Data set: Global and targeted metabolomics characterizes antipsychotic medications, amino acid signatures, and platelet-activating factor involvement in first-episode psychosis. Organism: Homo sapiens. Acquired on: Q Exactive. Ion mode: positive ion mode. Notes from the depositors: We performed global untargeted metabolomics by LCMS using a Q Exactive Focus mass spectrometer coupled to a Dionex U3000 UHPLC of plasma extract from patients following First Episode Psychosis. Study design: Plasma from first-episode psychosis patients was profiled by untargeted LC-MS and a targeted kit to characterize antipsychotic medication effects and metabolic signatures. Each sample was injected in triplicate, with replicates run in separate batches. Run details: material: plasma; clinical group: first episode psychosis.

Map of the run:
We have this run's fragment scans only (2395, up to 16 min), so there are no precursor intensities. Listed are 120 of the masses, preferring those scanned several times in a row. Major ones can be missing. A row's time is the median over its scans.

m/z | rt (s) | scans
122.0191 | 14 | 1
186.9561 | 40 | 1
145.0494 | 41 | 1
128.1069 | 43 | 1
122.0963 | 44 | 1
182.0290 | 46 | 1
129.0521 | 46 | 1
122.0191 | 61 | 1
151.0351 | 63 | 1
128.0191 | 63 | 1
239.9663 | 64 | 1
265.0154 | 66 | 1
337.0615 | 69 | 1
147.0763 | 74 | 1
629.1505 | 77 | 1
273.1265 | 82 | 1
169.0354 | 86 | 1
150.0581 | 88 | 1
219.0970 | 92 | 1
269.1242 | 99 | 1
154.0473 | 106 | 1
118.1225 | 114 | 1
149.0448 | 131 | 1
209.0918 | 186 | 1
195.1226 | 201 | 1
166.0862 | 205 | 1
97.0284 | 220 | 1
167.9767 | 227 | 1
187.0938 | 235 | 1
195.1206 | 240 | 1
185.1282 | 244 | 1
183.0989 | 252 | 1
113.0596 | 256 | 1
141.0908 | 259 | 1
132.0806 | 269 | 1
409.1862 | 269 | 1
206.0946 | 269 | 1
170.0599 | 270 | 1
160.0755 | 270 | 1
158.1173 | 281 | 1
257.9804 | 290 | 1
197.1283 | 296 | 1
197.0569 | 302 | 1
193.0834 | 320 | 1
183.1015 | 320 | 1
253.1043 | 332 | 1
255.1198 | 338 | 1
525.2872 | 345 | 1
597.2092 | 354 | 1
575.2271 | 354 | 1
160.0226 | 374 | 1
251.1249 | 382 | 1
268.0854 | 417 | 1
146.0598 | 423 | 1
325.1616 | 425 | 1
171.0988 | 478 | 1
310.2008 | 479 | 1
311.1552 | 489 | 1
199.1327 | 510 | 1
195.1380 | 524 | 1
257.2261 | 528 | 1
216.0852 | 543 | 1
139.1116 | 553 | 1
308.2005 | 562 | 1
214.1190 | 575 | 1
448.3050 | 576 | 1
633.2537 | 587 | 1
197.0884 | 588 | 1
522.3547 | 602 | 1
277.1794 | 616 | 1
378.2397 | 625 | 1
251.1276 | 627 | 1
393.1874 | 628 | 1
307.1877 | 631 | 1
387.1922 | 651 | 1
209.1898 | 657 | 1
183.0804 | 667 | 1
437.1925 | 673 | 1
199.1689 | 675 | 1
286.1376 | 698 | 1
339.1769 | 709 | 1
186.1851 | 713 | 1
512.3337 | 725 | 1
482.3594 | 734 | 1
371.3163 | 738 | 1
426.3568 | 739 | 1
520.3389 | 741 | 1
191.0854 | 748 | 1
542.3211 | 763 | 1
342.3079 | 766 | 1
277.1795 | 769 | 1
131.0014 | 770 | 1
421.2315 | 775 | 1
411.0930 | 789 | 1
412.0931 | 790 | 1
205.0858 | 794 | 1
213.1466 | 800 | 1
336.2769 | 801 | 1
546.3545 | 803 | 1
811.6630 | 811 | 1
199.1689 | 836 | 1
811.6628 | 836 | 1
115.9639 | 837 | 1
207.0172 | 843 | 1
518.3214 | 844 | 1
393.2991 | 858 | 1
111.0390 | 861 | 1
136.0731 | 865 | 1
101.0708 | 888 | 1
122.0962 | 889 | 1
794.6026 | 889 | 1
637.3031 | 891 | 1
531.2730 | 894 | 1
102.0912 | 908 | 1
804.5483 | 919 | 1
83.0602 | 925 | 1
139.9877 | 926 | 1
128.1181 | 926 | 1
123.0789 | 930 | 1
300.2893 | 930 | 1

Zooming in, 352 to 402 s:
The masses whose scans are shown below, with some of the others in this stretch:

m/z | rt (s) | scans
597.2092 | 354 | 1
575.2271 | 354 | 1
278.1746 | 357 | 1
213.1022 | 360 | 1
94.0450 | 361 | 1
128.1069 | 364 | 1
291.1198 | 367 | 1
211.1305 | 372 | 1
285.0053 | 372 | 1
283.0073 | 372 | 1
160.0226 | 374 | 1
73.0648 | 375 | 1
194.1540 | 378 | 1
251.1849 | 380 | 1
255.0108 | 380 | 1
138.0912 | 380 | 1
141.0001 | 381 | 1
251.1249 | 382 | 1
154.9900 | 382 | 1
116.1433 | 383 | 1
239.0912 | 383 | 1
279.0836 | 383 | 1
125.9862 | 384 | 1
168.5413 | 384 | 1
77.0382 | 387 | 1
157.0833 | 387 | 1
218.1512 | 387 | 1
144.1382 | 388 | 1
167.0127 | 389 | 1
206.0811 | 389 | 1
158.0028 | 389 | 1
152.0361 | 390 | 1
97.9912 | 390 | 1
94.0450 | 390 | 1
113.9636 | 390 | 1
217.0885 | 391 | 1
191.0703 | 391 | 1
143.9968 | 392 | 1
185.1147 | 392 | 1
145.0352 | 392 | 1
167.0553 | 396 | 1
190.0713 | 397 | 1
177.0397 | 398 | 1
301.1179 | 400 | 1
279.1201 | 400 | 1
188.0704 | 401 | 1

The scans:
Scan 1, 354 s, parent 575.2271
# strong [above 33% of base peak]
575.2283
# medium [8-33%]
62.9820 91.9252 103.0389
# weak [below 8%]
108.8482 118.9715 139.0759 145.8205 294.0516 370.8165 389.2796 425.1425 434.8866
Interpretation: Low-mass fragments fit 139.0759 C8H11O2+, 103.0389 C4H7O3+.

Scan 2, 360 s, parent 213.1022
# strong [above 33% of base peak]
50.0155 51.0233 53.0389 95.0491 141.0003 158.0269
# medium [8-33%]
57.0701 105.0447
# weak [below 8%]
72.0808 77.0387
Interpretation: Tentative composition C13H13N2O+. Confidence 0.51.
Candidates for C13H12N2O [M+H]+, with the chance of each:
- 1,3-Diphenylurea, O=C(Nc1ccccc1)Nc1ccccc1, p=23%
- other, p=77%
Peaks:
- 105.0447 = C6H5N2+
- 95.0491 = C6H7O+
- 77.0387 = C6H5+
- 53.0389 = C4H5+
- 51.0233 = C4H3+
- 50.0155 = C4H2+•

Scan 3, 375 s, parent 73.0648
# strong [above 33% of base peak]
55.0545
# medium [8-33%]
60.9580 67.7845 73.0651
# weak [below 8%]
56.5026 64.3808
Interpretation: C4H9O+; most likely C4H8O as [M+H]+. No structure assigned. Confidence 0.95.
Candidates for C4H8O [M+H]+, with the chance of each:
- Tetrahydrofuran, C1CCOC1, p=34%
- Butanone, CCC(C)=O, p=8%
- 2-methylpropanal, CC(C)C=O, p=6%
- Cyclobutanol, OC1CCC1, p=3%
- other, p=49%
Peaks:
- 73.0651 = C4H9O+ precursor
- 55.0545 = C4H7+ (H2O lost)

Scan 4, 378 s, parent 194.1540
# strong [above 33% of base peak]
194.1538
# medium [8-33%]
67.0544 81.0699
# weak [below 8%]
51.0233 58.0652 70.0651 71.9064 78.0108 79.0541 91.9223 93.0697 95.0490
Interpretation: Tentative composition C12H20NO+. This scan alone may not settle the call. Confidence 0.88.
Peaks:
- 194.1538 = C12H20NO+ precursor
- 95.0490 = C6H7O+ (C6H13N lost)
- 93.0697 = C7H9+
- 81.0699 = C6H9+
- 79.0541 = C6H7+
- 70.0651 = C4H8N+
- 67.0544 = C5H7+
- 58.0652 = C3H8N+
- 51.0233 = C4H3+

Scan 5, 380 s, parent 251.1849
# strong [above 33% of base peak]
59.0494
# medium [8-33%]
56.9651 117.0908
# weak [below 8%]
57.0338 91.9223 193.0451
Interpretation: [M+H]+ of C12H26O5; best candidate, uncertain: Tetrapropylene glycol, CC(O)COC(C)COC(C)COC(C)CO. Confidence 0.52.
Candidates for C12H26O5 [M+H]+, with the chance of each:
- Tetrapropylene glycol, CC(O)COC(C)COC(C)COC(C)CO, p=52%
- CC(O)COCC(C)OC(C)COCC(C)O, p=7%
- 1-[2-[2-(2-hydroxypropoxy)propoxy]propoxy]propan-2-ol, CC(O)COCC(C)OCC(C)OCC(C)O, p=6%
- 3-[3-[3-(3-hydroxypropoxy)propoxy]propoxy]propan-1-ol, OCCCOCCCOCCCOCCCO, p=4%
- other, p=31%
Peaks:
- 117.0908 = C6H13O2+
- 59.0494 = C3H7O+

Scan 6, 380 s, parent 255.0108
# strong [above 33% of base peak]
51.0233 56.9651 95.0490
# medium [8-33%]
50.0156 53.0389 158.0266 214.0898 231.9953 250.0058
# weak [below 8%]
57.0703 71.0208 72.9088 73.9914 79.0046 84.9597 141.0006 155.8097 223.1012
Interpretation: Low-mass fragments fit 53.0389 C4H5+, 51.0233 C4H3+.

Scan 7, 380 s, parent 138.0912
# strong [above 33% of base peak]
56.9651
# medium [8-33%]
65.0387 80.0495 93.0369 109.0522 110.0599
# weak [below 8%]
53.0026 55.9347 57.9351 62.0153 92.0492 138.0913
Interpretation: Composition C8H12NO+; not identified further. Some main peaks are unassigned, so the spectrum may be mixed.

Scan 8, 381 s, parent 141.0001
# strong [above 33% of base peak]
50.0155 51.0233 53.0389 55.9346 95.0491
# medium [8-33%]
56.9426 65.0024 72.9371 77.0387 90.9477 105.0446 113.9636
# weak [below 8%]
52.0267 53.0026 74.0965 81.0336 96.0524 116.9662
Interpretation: Composition C6H5O2S+; not identified further. Some main peaks are unassigned, so the spectrum may be mixed.

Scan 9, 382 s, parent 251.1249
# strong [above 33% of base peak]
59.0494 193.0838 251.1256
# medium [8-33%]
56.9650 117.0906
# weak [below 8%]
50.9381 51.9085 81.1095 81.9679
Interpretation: Tentative composition C12H20NaO4+. Confidence 0.87.
Candidates for C12H20O4 [M+Na]+, with the chance of each:
- bis(2-methylpropyl) (E)-but-2-enedioate, CC(C)COC(=O)C=CC(=O)OCC(C)C, p=22%
- 2-methoxyethyl 2-acetylcyclohexane-1-carboxylate, COCCOC(=O)C1CCCCC1C(C)=O, p=3%
- other, p=75%
Peaks:
- 251.1256 = C12H20NaO4+ precursor
- 193.0838 = C9H14NaO3+ (C3H6O lost)
- 117.0906 = C6H13O2+
- 59.0494 = C3H7O+

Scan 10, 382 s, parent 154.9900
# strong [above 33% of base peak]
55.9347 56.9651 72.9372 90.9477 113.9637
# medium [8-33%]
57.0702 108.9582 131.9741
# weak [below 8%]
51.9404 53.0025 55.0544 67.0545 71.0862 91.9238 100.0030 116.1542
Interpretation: Likely inorganic or metal-containing ion. Confidence 0.80.

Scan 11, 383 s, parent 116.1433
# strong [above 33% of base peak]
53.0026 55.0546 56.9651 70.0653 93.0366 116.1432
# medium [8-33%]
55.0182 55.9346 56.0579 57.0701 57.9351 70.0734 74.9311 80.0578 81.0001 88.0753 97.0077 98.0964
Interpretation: Losses from the precursor: C3H9N to 57.0701. Low-mass fragments fit 57.0701 C4H9+.

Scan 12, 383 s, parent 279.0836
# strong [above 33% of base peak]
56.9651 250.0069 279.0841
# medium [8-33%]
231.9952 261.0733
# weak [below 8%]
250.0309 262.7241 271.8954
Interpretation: Likely calcium adduct ion: CaC12H19N2OS+. Confidence 0.59.

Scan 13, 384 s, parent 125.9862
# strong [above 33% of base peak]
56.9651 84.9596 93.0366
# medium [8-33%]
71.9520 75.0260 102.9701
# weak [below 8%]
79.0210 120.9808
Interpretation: Likely inorganic or metal-containing ion. Confidence 0.80.

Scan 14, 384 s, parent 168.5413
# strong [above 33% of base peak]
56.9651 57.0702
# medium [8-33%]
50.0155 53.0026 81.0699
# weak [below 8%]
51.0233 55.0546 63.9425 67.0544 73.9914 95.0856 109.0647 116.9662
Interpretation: Unassigned.

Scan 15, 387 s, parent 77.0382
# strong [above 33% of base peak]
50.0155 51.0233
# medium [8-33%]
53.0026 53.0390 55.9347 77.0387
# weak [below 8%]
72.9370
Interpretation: Tentative composition C6H5+. Confidence 0.67.
Peaks:
- 77.0387 = C6H5+ precursor
- 51.0233 = C4H3+ (C2H2 lost)
- 50.0155 = C4H2+•

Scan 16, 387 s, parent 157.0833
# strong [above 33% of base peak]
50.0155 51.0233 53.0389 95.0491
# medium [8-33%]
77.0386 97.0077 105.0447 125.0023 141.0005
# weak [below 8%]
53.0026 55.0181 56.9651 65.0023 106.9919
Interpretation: Tentative composition C6H14NaO3+. The call may need more than this one scan.

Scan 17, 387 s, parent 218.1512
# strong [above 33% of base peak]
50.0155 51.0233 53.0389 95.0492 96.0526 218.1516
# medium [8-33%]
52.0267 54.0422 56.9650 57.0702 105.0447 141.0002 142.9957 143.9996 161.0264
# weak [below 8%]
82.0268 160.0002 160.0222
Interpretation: C12H21NNaO+; most likely C12H21NO as [M+Na]+. No structure assigned. This ion alone may not settle the call. Confidence 0.70.
Peaks:
- 218.1516 = C12H21NNaO+ precursor
- 95.0492 = C6H7O+
- 82.0268 = C2H5NNaO+
- 57.0702 = C4H9+
- 53.0389 = C4H5+
- 51.0233 = C4H3+
- 50.0155 = C4H2+•

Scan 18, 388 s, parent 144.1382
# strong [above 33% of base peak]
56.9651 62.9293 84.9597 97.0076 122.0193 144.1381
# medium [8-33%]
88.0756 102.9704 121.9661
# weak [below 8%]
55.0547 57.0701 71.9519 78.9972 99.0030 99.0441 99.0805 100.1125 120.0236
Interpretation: Composition C8H18NO+; not identified further. This scan alone may not settle the call. Some main peaks are unassigned, so the spectrum may be mixed.

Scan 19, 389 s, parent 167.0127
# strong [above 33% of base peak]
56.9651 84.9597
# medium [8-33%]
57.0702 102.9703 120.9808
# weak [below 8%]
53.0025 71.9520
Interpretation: Likely inorganic or metal-containing ion. Confidence 0.80.

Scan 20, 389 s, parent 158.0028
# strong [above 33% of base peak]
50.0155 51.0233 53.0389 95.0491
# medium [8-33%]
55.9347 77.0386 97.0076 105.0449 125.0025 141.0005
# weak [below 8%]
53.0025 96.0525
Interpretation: Unassigned.

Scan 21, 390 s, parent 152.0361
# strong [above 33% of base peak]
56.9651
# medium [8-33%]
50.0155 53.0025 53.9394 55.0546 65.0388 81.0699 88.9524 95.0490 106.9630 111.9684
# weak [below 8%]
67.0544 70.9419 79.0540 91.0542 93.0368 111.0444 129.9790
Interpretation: Low-mass fragments fit 65.0388 C5H5+, 55.0546 C4H7+.

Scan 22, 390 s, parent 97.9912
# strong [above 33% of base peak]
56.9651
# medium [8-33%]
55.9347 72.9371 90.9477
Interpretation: Likely inorganic or metal-containing ion. Confidence 0.80.

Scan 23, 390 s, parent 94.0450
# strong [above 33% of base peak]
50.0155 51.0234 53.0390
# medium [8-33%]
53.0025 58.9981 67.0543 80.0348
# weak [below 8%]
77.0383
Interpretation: Not annotated.

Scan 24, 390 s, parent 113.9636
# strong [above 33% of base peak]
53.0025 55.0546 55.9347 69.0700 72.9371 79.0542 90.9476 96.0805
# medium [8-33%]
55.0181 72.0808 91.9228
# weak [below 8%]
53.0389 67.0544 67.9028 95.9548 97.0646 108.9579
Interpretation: Likely iron adduct ion: FeC2H4NO+. Confidence 0.93.

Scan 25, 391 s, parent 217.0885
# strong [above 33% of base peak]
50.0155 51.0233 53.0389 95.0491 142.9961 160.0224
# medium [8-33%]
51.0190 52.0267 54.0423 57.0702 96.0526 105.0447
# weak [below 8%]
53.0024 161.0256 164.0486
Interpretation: Low-mass fragments fit 95.0491 C6H7O+, 57.0702 C4H9+, 53.0389 C4H5+, 51.0233 C4H3+. Ranked ion formulas (unconfirmed): C10H17O3S+ 0.19.

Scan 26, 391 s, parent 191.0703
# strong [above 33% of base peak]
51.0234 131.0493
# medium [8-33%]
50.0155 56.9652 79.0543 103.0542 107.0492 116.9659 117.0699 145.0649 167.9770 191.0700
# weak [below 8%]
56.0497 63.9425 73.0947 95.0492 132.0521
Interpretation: Composition C11H11O3+; not identified further. Confidence 0.96.
Peaks:
- 191.0700 = C11H11O3+ precursor
- 145.0649 = C10H9O+ (CH2O2 lost)
- 131.0493 = C9H7O+ (C2H4O2 lost)
- 117.0699 = C9H9+ (C2H2O3 lost)
- 107.0492 = C7H7O+ (C4H4O2 lost)
- 103.0542 = C8H7+ (C3H4O3 lost)
- 95.0492 = C6H7O+ (C5H4O2 lost)
- 79.0543 = C6H7+
- 51.0234 = C4H3+
- 50.0155 = C4H2+•

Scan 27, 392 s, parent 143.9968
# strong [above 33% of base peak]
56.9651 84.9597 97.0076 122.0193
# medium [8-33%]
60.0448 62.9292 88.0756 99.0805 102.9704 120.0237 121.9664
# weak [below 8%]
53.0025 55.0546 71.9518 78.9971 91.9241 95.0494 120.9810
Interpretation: Likely inorganic or metal-containing ion. This scan alone may not settle the call. Confidence 0.78.

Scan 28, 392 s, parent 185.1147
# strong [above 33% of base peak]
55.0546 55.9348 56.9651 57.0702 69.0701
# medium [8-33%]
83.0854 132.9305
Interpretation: Tentative composition C8H18NaO3+. This scan alone may not settle the call. Confidence 0.74.
Peaks:
- 83.0854 = C6H11+
- 69.0701 = C5H9+
- 57.0702 = C4H9+
- 55.0546 = C4H7+

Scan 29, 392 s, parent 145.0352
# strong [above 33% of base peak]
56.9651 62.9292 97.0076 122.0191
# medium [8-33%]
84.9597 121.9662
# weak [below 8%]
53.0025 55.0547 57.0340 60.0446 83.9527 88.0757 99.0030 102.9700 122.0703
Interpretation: Unassigned.

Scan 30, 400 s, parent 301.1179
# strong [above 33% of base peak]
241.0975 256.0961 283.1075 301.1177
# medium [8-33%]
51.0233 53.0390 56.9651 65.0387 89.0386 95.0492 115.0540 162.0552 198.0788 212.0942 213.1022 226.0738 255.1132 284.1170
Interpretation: C16H17N2O4+; most likely C16H16N2O4 as [M+H]+. No structure assigned. Confidence 0.75.
Peaks:
- 301.1177 = C16H17N2O4+ precursor
- 283.1075 = C16H15N2O3+ (H2O lost)
- 256.0961 = C15H14NO3+ (CH3NO lost)
- 255.1132 = C15H15N2O2+ (CH2O2 lost)
- 241.0975 = C14H13N2O2+ (C2H4O2 lost)
- 226.0738 = C13H10N2O2+•
- 213.1022 = C13H13N2O+ (C3H4O3 lost)
- 212.0942 = C13H12N2O+•
- 198.0788 = C12H10N2O+•
- 162.0552 = C9H8NO2+
- 115.0540 = C9H7+
- 95.0492 = C6H7O+
- 89.0386 = C7H5+
- 65.0387 = C5H5+
- 53.0390 = C4H5+
- 51.0233 = C4H3+

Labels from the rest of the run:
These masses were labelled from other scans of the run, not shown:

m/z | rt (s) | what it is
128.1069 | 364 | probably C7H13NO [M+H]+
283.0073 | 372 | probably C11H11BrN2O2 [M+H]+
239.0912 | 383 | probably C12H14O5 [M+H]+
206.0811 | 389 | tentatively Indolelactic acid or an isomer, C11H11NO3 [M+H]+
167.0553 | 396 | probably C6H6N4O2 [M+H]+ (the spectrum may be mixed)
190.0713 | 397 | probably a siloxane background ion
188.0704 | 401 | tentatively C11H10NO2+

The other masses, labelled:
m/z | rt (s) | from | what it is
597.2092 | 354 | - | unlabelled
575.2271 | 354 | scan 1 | unlabelled
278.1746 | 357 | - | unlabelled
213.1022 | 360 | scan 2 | tentatively C13H13N2O+
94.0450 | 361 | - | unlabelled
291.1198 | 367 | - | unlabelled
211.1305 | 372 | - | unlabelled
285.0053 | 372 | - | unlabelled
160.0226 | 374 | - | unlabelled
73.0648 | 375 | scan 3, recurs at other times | probably C4H8O [M+H]+ (perhaps background, or a peak's tail)
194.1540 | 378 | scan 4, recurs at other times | tentatively C12H20NO+ (perhaps background, or a peak's tail)
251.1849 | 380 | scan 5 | tentatively Tetrapropylene glycol, C12H26O5 [M+H]+, usually a lab contaminant
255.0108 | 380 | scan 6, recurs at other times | unlabelled (perhaps background, or a peak's tail)
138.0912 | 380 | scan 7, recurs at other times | probably C8H12NO+ (the spectrum may be mixed) (perhaps background, or a peak's tail)
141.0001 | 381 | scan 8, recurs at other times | probably C6H5O2S+ (the spectrum may be mixed) (perhaps background, or a peak's tail)
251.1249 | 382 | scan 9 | tentatively C12H20NaO4+
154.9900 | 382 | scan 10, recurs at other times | probably an inorganic or metal-containing ion (perhaps background, or a peak's tail)
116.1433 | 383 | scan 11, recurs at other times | unlabelled (perhaps background, or a peak's tail)
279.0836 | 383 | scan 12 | probably a calcium adduct ion
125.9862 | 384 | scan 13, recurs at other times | probably an inorganic or metal-containing ion (perhaps background, or a peak's tail)
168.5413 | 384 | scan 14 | unlabelled
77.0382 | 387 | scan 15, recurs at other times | tentatively C6H5+ (perhaps background, or a peak's tail)
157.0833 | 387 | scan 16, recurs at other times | tentatively C6H14NaO3+ (perhaps background, or a peak's tail)
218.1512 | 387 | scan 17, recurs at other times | probably C12H21NO [M+Na]+ (perhaps background, or a peak's tail)
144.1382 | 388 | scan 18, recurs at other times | probably C8H18NO+ (the spectrum may be mixed) (perhaps background, or a peak's tail)
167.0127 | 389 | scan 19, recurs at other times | probably an inorganic or metal-containing ion (perhaps background, or a peak's tail)
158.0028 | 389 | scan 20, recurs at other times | unlabelled (perhaps background, or a peak's tail)
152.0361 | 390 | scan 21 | unlabelled
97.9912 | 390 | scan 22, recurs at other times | probably an inorganic or metal-containing ion (perhaps background, or a peak's tail)
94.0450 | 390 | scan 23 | unlabelled
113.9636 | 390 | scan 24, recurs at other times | probably an iron adduct ion (perhaps background, or a peak's tail)
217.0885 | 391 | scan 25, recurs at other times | unlabelled (perhaps background, or a peak's tail)
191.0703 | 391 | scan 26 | C11H11O3+
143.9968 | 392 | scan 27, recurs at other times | probably an inorganic or metal-containing ion (perhaps background, or a peak's tail)
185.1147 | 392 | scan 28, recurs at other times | tentatively C8H18NaO3+ (perhaps background, or a peak's tail)
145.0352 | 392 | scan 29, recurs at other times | unlabelled (perhaps background, or a peak's tail)
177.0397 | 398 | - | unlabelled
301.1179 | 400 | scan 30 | probably C16H16N2O4 [M+H]+
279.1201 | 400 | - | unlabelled